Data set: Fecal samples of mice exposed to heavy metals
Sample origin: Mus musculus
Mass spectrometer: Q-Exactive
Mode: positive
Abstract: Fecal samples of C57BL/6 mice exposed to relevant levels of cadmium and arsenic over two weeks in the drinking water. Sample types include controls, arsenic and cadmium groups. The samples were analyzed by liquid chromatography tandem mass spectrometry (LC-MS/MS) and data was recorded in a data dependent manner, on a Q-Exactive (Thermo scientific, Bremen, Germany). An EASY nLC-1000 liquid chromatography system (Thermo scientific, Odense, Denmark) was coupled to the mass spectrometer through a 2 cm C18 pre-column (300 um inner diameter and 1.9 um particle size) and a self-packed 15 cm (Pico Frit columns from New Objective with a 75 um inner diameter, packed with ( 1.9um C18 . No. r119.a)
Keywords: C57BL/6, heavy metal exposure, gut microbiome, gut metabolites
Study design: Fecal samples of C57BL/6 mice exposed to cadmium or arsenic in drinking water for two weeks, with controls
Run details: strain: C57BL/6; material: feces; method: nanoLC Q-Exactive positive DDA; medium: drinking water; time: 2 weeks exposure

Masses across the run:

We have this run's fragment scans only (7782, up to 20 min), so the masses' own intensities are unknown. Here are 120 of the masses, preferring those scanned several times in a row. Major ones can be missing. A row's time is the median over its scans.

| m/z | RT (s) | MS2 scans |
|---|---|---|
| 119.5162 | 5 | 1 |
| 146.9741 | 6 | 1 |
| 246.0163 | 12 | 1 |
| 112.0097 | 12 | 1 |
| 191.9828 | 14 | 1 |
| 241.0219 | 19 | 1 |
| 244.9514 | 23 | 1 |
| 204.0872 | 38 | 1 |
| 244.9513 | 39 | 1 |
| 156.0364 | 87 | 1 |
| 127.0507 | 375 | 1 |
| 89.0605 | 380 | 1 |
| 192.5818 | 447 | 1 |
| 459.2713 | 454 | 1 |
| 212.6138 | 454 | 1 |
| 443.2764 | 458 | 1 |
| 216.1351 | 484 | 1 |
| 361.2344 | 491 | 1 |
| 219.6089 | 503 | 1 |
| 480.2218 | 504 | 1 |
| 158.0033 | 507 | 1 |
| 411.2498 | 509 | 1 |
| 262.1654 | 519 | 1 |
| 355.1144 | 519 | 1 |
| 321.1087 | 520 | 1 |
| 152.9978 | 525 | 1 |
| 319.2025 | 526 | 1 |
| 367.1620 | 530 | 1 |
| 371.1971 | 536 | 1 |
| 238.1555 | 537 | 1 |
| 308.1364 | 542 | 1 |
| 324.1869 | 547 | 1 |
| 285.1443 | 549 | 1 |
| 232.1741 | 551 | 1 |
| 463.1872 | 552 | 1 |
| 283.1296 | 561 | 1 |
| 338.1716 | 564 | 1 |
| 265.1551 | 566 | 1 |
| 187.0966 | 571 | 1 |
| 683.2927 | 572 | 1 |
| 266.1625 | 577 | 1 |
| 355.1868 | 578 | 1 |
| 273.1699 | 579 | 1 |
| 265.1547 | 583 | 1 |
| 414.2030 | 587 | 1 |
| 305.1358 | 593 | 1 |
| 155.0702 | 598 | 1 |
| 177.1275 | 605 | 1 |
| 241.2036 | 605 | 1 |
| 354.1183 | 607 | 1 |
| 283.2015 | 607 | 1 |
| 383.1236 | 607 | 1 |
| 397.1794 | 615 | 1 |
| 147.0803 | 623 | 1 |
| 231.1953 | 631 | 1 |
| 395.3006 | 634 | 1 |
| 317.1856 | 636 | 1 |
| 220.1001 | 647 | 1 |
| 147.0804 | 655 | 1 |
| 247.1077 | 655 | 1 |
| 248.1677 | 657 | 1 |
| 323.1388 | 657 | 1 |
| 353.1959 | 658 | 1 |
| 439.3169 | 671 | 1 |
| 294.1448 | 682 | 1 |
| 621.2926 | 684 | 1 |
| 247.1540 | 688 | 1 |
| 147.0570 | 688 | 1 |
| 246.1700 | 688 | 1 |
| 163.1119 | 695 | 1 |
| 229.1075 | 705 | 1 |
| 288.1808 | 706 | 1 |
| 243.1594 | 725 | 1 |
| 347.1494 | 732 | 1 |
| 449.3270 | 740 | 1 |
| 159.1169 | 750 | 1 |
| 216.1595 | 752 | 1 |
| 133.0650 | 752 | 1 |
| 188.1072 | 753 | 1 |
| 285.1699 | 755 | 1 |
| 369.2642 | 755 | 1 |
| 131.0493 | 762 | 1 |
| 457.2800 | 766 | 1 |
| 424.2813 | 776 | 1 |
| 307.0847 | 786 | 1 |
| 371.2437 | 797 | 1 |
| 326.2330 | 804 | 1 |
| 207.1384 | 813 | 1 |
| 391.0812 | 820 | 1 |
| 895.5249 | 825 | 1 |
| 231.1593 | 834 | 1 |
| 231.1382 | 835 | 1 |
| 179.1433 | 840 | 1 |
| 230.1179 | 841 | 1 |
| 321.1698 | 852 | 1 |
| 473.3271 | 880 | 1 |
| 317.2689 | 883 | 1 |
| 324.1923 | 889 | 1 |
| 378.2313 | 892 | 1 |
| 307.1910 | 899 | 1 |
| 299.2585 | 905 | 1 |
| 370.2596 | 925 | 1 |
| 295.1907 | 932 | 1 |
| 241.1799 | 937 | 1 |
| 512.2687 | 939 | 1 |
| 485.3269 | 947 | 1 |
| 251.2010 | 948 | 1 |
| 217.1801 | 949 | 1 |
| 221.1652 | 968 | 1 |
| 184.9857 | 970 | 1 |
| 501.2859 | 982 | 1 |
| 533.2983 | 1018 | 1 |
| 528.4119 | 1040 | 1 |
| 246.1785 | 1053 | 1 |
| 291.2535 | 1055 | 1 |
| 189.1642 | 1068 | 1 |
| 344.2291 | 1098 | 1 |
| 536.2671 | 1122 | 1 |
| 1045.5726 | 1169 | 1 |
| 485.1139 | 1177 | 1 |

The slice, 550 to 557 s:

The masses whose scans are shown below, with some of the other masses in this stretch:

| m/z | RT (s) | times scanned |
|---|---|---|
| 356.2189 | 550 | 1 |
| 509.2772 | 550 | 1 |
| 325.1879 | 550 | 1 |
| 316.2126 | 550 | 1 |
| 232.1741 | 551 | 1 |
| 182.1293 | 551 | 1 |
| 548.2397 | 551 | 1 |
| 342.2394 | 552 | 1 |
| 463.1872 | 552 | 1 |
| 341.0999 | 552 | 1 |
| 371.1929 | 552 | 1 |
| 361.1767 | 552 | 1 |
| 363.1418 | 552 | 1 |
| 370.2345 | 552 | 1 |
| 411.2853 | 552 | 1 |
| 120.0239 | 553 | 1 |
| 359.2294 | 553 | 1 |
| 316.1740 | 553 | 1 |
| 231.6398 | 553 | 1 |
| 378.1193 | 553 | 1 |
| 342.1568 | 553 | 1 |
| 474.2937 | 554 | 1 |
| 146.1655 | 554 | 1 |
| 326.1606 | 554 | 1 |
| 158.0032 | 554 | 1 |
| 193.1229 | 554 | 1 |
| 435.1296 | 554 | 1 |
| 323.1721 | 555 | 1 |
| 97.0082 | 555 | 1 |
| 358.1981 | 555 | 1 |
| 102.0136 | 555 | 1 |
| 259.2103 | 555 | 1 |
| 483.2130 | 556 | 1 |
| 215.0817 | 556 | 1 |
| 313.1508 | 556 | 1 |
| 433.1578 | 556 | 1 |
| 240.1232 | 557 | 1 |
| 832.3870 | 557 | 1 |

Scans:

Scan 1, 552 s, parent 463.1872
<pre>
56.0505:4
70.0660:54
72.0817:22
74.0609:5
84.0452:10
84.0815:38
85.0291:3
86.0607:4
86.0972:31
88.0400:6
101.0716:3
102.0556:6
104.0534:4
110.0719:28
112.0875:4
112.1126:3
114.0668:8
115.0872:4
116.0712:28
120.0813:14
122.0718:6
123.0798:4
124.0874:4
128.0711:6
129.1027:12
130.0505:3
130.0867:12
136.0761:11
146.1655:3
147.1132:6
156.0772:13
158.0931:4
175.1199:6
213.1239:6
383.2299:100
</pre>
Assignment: By mass alone: 156.0772 C6H10N3O2+, 147.1132 C6H15N2O2+, 130.0867 C6H12NO2+, 129.1027 C6H13N2O+, 128.0711 C6H10NO2+, 122.0718 C6H8N3+, 120.0813 C8H10N+, 116.0712 C5H10NO2+, 114.0668 C4H8N3O+, 110.0719 C5H8N3+, 102.0556 C4H8NO2+, 88.0400 C3H6NO2+, 86.0972 C5H12N+, 84.0815 C5H10N+, 84.0452 C4H6NO+, 72.0817 C4H10N+, 70.0660 C4H8N+. No formula scored well. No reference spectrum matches.

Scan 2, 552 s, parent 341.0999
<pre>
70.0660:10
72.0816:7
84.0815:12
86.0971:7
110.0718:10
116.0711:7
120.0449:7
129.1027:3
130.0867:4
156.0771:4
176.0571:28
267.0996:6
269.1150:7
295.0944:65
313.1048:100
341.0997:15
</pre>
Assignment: Likely formula C15H12N6O4 ([M+H]+, ion C15H13N6O4+).
Peak assignments: 341.0997 = C15H13N6O4+ precursor | 313.1048 = C14H13N6O3+ loss of CO | 295.0944 = C14H11N6O2+ loss of CH2O2 | 269.1150 = C13H13N6O+ loss of C2O3 | 267.0996 = C13H11N6O+ loss of C2H2O3 | 176.0571 = C7H6N5O+ loss of C8H7NO3 | 120.0449 = C7H6NO+ | 110.0718 = C5H8N3+
Chance of each structure for C15H12N6O4 [M+H]+: Nc1nc2ncc(CN(C=O)c3ccc(C(=O)O)cc3)nc2c(=O)[nH]1 44% | Nc1nc2ncc(CNc3ccc(C(=O)C(=O)O)cc3)nc2c(=O)[nH]1 12% | Nc1nc2ncc(CNc3ccc(C(=O)OC=O)cc3)nc2c(=O)[nH]1 (in silico) 3% | not listed 41%

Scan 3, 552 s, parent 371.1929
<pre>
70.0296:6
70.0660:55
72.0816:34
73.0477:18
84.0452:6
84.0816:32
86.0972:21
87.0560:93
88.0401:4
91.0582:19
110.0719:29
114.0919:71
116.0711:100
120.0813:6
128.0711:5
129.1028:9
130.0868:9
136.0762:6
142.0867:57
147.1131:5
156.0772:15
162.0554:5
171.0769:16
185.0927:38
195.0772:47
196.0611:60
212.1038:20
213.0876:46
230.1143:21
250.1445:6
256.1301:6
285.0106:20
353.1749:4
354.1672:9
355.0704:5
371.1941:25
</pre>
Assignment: Likely formula C16H26N4O6 ([M+H]+, ion C16H27N4O6+).
Peak assignments: 371.1941 = C16H27N4O6+ precursor | 354.1672 = C16H24N3O6+ loss of NH3 | 256.1301 = C11H18N3O4+ loss of C5H9NO2 | 250.1445 = C14H20NO3+ loss of C2H7N3O3 | 230.1143 = C9H16N3O4+ loss of C7H11NO2 | 213.0876 = C9H13N2O4+ loss of C7H14N2O2 | 212.1038 = C9H14N3O3+ loss of C7H13NO3 | 196.0611 = C9H10NO4+ loss of C7H17N3O2 | 195.0772 = C9H11N2O3+ loss of C7H16N2O3 | 185.0927 = C8H13N2O3+ loss of C8H14N2O3 | 171.0769 = C7H11N2O3+ | 162.0554 = C9H8NO2+ | 156.0772 = C6H10N3O2+ | 147.1131 = C6H15N2O2+ | 142.0867 = C7H12NO2+ | 136.0762 = C8H10NO+ | 130.0868 = C6H12NO2+ | 129.1028 = C6H13N2O+ | 128.0711 = C6H10NO2+ | 120.0813 = C8H10N+ | 116.0711 = C5H10NO2+ | 114.0919 = C6H12NO+ | 110.0719 = C5H8N3+ | 87.0560 = C3H7N2O+ | 86.0972 = C5H12N+ | 84.0816 = C5H10N+ | 84.0452 = C4H6NO+ | 72.0816 = C4H10N+ | 70.0660 = C4H8N+ | 70.0296 = C3H4NO+
Chance of each structure for C16H26N4O6 [M+H]+: CC(=O)NC(C(=O)NC(CC(N)=O)C(=O)N1CCCC1C(=O)O)C(C)C (in silico) 10% | not listed 90%

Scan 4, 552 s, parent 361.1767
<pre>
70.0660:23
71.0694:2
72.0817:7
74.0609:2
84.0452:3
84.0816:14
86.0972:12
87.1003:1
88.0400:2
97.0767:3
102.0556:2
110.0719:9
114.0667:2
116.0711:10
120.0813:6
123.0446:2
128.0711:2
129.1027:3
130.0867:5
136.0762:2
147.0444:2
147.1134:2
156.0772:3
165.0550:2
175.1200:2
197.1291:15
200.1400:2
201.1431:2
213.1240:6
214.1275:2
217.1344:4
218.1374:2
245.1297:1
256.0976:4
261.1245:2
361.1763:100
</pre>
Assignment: Tentative composition C19H25N2O5+.
Peak assignments: 361.1763 = C19H25N2O5+ precursor | 261.1245 = C14H17N2O3+ loss of C5H8O2 | 256.0976 = C15H14NO3+ loss of C4H11NO2 | 245.1297 = C14H17N2O2+ loss of C5H8O3 | 217.1344 = C13H17N2O+ loss of C6H8O4 | 213.1240 = C10H17N2O3+ loss of C9H8O2 | 197.1291 = C10H17N2O2+ loss of C9H8O3 | 165.0550 = C9H9O3+ loss of C10H16N2O2 | 147.1134 = C6H15N2O2+ | 147.0444 = C9H7O2+ | 136.0762 = C8H10NO+ | 130.0867 = C6H12NO2+ | 129.1027 = C6H13N2O+ | 128.0711 = C6H10NO2+ | 123.0446 = C7H7O2+ | 120.0813 = C8H10N+ | 116.0711 = C5H10NO2+ | 102.0556 = C4H8NO2+ | 97.0767 = C5H9N2+ | 88.0400 = C3H6NO2+ | 86.0972 = C5H12N+ | 84.0816 = C5H10N+ | 84.0452 = C4H6NO+ | 74.0609 = C3H8NO+ | 72.0817 = C4H10N+ | 70.0660 = C4H8N+

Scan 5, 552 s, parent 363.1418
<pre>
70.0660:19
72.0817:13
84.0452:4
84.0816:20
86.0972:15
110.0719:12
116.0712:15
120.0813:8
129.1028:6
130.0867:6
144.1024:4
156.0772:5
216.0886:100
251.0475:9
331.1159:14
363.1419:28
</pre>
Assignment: Losses from the precursor: CH4O to 331.1159. By mass alone: 130.0867 C6H12NO2+, 129.1028 C6H13N2O+, 120.0813 C8H10N+, 116.0712 C5H10NO2+, 110.0719 C5H8N3+, 86.0972 C5H12N+, 84.0816 C5H10N+, 72.0817 C4H10N+, 70.0660 C4H8N+. Formula candidates: C15H19N6O5+ 0.28. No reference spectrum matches.

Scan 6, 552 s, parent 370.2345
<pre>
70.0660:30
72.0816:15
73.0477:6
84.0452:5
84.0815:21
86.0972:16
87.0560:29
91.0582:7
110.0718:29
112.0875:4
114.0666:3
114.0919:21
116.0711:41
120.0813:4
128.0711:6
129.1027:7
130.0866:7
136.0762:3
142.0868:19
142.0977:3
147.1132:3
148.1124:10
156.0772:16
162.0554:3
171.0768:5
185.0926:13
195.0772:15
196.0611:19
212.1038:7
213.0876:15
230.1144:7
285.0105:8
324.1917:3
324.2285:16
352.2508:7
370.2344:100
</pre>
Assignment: Tentative composition C18H32N3O5+.
Peak assignments: 370.2344 = C18H32N3O5+ precursor | 324.2285 = C17H30N3O3+ loss of CH2O2 | 324.1917 = C16H26N3O4+ loss of C2H6O | 230.1144 = C9H16N3O4+ loss of C9H16O | 213.0876 = C9H13N2O4+ loss of C9H19NO | 212.1038 = C9H14N3O3+ loss of C9H18O2 | 196.0611 = C9H10NO4+ loss of C9H22N2O | 195.0772 = C9H11N2O3+ loss of C9H21NO2 | 185.0926 = C8H13N2O3+ loss of C10H19NO2 | 171.0768 = C7H11N2O3+ loss of C11H21NO2 | 162.0554 = C9H8NO2+ | 156.0772 = C6H10N3O2+ | 148.1124 = C10H14N+ | 147.1132 = C6H15N2O2+ | 142.0977 = C6H12N3O+ | 142.0868 = C7H12NO2+ | 136.0762 = C8H10NO+ | 130.0866 = C6H12NO2+ | 129.1027 = C6H13N2O+ | 128.0711 = C6H10NO2+ | 120.0813 = C8H10N+ | 116.0711 = C5H10NO2+ | 114.0919 = C6H12NO+ | 114.0666 = C4H8N3O+ | 112.0875 = C5H10N3+ | 110.0718 = C5H8N3+ | 87.0560 = C3H7N2O+ | 86.0972 = C5H12N+ | 84.0815 = C5H10N+ | 84.0452 = C4H6NO+ | 72.0816 = C4H10N+ | 70.0660 = C4H8N+

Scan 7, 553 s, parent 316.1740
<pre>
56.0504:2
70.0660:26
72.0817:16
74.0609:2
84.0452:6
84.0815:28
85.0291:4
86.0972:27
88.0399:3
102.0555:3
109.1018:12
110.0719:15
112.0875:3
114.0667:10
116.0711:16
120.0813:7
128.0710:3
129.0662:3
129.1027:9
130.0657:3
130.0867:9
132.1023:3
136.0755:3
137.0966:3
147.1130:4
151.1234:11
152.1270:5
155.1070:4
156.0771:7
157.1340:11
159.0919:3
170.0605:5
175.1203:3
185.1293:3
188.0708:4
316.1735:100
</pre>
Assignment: By mass alone: 159.0919 C10H11N2+, 156.0771 C6H10N3O2+, 151.1234 C9H15N2+, 147.1130 C6H15N2O2+, 137.0966 C9H13O+, 132.1023 C6H14NO2+, 130.0867 C6H12NO2+, 130.0657 C9H8N+, 129.1027 C6H13N2O+, 129.0662 C5H9N2O2+, 128.0710 C6H10NO2+, 120.0813 C8H10N+, 116.0711 C5H10NO2+, 114.0667 C4H8N3O+, 112.0875 C5H10N3+, 110.0719 C5H8N3+, 109.1018 C8H13+, 102.0555 C4H8NO2+, 88.0399 C3H6NO2+, 86.0972 C5H12N+, 85.0291 C4H5O2+, 84.0815 C5H10N+, 84.0452 C4H6NO+, 74.0609 C3H8NO+, 72.0817 C4H10N+, 70.0660 C4H8N+, 56.0504 C3H6N+. Formula candidates: C19H26NOS+ 0.13. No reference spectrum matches.

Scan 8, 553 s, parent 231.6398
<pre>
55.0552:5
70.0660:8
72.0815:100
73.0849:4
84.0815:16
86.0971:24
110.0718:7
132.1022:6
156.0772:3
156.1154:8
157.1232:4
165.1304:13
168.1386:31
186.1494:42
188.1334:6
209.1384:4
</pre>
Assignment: No formula scored well. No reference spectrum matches.

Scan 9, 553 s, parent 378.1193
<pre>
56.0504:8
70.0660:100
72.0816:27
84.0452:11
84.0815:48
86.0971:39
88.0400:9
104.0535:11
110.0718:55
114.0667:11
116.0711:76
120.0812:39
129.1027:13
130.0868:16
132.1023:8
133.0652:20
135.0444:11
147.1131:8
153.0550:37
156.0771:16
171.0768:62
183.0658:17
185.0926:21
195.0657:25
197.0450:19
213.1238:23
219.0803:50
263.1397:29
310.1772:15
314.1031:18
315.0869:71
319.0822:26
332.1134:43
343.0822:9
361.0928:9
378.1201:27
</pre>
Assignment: Losses from the precursor: CH2O2 + H2O to 314.1031. By mass alone: 171.0768 C7H11N2O3+, 156.0771 C6H10N3O2+, 147.1131 C6H15N2O2+, 132.1023 C6H14NO2+, 130.0868 C6H12NO2+, 129.1027 C6H13N2O+, 120.0812 C8H10N+, 116.0711 C5H10NO2+, 114.0667 C4H8N3O+, 110.0718 C5H8N3+, 88.0400 C3H6NO2+, 86.0971 C5H12N+, 84.0815 C5H10N+, 84.0452 C4H6NO+, 72.0816 C4H10N+, 70.0660 C4H8N+, 56.0504 C3H6N+. No formula scored well. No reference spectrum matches.

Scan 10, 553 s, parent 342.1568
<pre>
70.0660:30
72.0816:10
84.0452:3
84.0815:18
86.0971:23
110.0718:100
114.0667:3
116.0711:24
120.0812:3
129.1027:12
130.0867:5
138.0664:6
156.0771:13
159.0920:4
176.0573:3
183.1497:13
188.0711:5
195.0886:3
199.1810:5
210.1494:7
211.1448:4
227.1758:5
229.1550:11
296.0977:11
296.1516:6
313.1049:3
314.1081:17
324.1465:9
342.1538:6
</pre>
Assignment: The ion is C17H20N5O3+.
Peak assignments: 342.1538 = C17H20N5O3+ precursor | 324.1465 = C17H18N5O2+ loss of H2O | 296.1516 = C16H18N5O+ loss of CH2O2 | 188.0711 = C11H10NO2+ loss of C6H10N4O | 156.0771 = C6H10N3O2+ loss of C11H10N2O | 138.0664 = C6H8N3O+ | 130.0867 = C6H12NO2+ | 129.1027 = C6H13N2O+ | 116.0711 = C5H10NO2+ | 110.0718 = C5H8N3+ | 86.0971 = C5H12N+ | 84.0815 = C5H10N+ | 72.0816 = C4H10N+ | 70.0660 = C4H8N+

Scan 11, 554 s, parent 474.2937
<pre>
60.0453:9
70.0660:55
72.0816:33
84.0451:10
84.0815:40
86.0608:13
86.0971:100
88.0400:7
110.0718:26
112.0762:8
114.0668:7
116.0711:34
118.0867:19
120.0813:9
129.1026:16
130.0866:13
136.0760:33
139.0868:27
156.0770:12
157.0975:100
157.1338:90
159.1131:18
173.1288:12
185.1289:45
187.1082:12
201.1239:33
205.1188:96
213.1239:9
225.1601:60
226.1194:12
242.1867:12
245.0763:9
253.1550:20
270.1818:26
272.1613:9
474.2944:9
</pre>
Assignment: Likely formula C21H39N5O7 ([M+H]+, ion C21H40N5O7+).
Peak assignments: 474.2944 = C21H40N5O7+ precursor | 272.1613 = C12H22N3O4+ | 270.1818 = C13H24N3O3+ | 253.1550 = C13H21N2O3+ | 242.1867 = C12H24N3O2+ | 226.1194 = C10H16N3O3+ | 225.1601 = C12H21N2O2+ | 213.1239 = C10H17N2O3+ | 205.1188 = C8H17N2O4+ | 201.1239 = C9H17N2O3+ | 187.1082 = C8H15N2O3+ | 185.1289 = C9H17N2O2+ | 173.1288 = C8H17N2O2+ | 159.1131 = C7H15N2O2+ | 157.1338 = C8H17N2O+ | 157.0975 = C7H13N2O2+ | 156.0770 = C6H10N3O2+ | 139.0868 = C7H11N2O+ | 136.0760 = C8H10NO+ | 130.0866 = C6H12NO2+ | 129.1026 = C6H13N2O+ | 120.0813 = C8H10N+ | 118.0867 = C5H12NO2+ | 116.0711 = C5H10NO2+ | 114.0668 = C4H8N3O+ | 110.0718 = C5H8N3+ | 88.0400 = C3H6NO2+ | 86.0971 = C5H12N+ | 86.0608 = C4H8NO+ | 84.0815 = C5H10N+ | 84.0451 = C4H6NO+ | 72.0816 = C4H10N+ | 70.0660 = C4H8N+ | 60.0453 = C2H6NO+

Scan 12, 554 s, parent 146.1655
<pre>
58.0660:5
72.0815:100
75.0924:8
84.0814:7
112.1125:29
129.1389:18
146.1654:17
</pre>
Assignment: Putatively spermidine (C7H19N3, [M+H]+): NCCCCNCCCN.
Peak assignments: 146.1654 = C7H20N3+ precursor | 129.1389 = C7H17N2+ loss of NH3 | 75.0924 = C3H11N2+ loss of C4H9N | 72.0815 = C4H10N+ from *CCCCN | 58.0660 = C3H8N+ loss of C4H12N2

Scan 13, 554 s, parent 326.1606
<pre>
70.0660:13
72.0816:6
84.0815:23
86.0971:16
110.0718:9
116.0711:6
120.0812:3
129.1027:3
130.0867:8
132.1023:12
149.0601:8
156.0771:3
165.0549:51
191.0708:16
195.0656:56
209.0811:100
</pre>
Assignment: Likely formula C16H23NO6 ([M+H]+, ion C16H24NO6+).
Peak assignments: 209.0811 = C11H13O4+ loss of C5H11NO2 | 195.0656 = C10H11O4+ loss of C6H13NO2 | 191.0708 = C11H11O3+ loss of C5H13NO3 | 165.0549 = C9H9O3+ loss of C7H15NO3 | 149.0601 = C9H9O2+ loss of C7H15NO4 | 132.1023 = C6H14NO2+ loss of C10H10O4 | 130.0867 = C6H12NO2+ loss of C10H12O4 | 116.0711 = C5H10NO2+ | 86.0971 = C5H12N+ | 84.0815 = C5H10N+ | 72.0816 = C4H10N+ | 70.0660 = C4H8N+

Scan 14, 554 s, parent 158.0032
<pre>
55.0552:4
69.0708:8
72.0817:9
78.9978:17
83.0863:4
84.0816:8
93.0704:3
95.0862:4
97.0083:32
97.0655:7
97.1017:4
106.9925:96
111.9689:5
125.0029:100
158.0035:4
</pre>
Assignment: No formula scored well. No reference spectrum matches.

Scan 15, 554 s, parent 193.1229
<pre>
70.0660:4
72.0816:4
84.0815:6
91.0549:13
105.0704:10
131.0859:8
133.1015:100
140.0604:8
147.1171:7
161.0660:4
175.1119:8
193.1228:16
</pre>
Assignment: The ion is C12H17O2+.
Peak assignments: 193.1228 = C12H17O2+ precursor | 175.1119 = C12H15O+ loss of H2O | 147.1171 = C11H15+ loss of CH2O2 | 133.1015 = C10H13+ loss of C2H4O2 | 131.0859 = C10H11+ loss of C2H6O2 | 105.0704 = C8H9+ loss of C4H8O2 | 91.0549 = C7H7+ loss of C5H10O2
Chance of each structure: Jasmonic acid, CCC=CCC1C(=O)CCC1CC(=O)O as [M+H-H2O]+ 25% | 3a,4,5,5a,6,7,8,9b-octahydro-3H-benzo[g][1]benzofuran-2-one, O=C1CC2CCC3CCCC=C3C2O1 as [M+H]+ 8% | not listed 67%

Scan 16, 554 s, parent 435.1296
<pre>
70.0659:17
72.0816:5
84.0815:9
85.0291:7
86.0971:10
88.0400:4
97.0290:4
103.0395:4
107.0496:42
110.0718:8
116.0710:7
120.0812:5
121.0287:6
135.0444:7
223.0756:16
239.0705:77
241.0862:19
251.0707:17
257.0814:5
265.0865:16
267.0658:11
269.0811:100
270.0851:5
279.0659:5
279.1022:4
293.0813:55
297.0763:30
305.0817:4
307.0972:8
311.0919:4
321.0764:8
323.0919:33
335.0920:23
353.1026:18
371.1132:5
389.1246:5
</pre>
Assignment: By mass alone: 116.0710 C5H10NO2+, 110.0718 C5H8N3+, 107.0496 C7H7O+, 86.0971 C5H12N+, 85.0291 C4H5O2+, 84.0815 C5H10N+, 72.0816 C4H10N+, 70.0659 C4H8N+. Formula candidates: C22H19N4O6+ 0.12. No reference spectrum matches.

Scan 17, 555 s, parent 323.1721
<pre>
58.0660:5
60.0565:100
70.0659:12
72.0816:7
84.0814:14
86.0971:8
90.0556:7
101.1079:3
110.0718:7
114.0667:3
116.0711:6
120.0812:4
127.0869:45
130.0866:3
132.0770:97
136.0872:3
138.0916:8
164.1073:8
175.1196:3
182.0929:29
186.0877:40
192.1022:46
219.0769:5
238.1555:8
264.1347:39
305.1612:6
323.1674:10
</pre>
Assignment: Formula candidates: C15H23N4O4+ 0.81. If right, neutral C15H22N4O4, [M+H]+. Assuming C15H23N4O4+: peaks explained: 305.1612 C15H21N4O3+, 264.1347 C13H18N3O3+, 238.1555 C12H20N3O2+, 219.0769 C11H11N2O3+, 192.1022 C11H14NO2+, 186.0877 C7H12N3O3+, 182.0929 C8H12N3O2+, 164.1073 C10H14NO+, 138.0916 C8H12NO+, 132.0770 C4H10N3O2+, 127.0869 C6H11N2O+, 116.0711 C5H10NO2+, 110.0718 C5H8N3+, 90.0556 C3H8NO2+, 86.0971 C5H12N+, 84.0814 C5H10N+, 72.0816 C4H10N+, 70.0659 C4H8N+, 58.0660 C3H8N+. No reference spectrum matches.

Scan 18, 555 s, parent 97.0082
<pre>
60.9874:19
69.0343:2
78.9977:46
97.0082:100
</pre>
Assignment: Losses from the precursor: H2O to 78.9977, 2 H2O to 60.9874. No formula scored well. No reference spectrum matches.

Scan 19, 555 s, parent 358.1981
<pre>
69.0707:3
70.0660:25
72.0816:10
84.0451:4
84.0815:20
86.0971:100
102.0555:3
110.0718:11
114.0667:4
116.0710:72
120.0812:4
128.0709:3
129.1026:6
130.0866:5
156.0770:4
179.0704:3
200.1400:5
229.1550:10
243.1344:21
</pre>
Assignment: Likely formula C16H27N3O6 ([M+H]+, ion C16H28N3O6+).
Peak assignments: 243.1344 = C11H19N2O4+ loss of C5H9NO2 | 229.1550 = C11H21N2O3+ loss of C5H7NO3 | 200.1400 = C9H18N3O2+ loss of C7H10O4 | 156.0770 = C6H10N3O2+ | 130.0866 = C6H12NO2+ | 129.1026 = C6H13N2O+ | 120.0812 = C8H10N+ | 116.0710 = C5H10NO2+ | 110.0718 = C5H8N3+ | 86.0971 = C5H12N+ | 84.0815 = C5H10N+ | 72.0816 = C4H10N+ | 70.0660 = C4H8N+
Chance of each structure for C16H27N3O6 [M+H]+: CCC(C)C(NC(=O)C(CO)NC(C)=O)C(=O)N1CCCC1C(=O)O (in silico) 12% | not listed 88%

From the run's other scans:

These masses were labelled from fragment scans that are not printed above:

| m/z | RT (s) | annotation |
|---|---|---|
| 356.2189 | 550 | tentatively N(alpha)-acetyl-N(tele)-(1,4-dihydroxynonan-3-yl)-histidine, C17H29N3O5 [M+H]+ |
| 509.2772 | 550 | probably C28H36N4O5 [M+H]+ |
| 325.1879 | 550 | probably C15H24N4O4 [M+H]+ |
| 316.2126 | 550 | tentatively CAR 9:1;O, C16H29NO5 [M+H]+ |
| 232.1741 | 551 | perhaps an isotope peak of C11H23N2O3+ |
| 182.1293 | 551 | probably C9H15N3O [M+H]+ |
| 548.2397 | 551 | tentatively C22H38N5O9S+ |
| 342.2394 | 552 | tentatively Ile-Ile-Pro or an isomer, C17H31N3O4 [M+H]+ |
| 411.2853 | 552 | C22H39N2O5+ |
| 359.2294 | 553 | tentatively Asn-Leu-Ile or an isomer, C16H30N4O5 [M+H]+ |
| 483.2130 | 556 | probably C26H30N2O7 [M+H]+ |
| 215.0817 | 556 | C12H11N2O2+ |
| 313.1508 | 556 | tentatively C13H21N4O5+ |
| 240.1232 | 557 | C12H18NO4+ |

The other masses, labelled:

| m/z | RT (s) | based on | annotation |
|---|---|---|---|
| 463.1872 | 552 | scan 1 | unknown |
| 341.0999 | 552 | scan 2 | probably C15H12N6O4 [M+H]+ |
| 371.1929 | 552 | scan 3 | probably C16H26N4O6 [M+H]+ |
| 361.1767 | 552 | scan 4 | tentatively C19H25N2O5+ |
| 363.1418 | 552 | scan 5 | unknown |
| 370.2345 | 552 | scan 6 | tentatively C18H32N3O5+ |
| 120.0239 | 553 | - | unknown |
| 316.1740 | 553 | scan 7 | unknown |
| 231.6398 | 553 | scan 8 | unknown |
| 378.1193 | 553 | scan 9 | unknown |
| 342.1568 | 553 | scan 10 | C17H20N5O3+ |
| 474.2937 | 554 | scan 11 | probably C21H39N5O7 [M+H]+ |
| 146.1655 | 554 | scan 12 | putatively spermidine, C7H19N3 [M+H]+ |
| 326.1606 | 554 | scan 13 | probably C16H23NO6 [M+H]+ |
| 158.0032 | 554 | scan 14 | unknown |
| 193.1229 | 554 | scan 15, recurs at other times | C12H17O2+ (perhaps background, or a peak's tail) |
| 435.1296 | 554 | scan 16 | unknown |
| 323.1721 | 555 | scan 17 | unknown |
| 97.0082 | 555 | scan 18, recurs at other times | unknown (perhaps background, or a peak's tail) |
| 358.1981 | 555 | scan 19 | probably C16H27N3O6 [M+H]+ |
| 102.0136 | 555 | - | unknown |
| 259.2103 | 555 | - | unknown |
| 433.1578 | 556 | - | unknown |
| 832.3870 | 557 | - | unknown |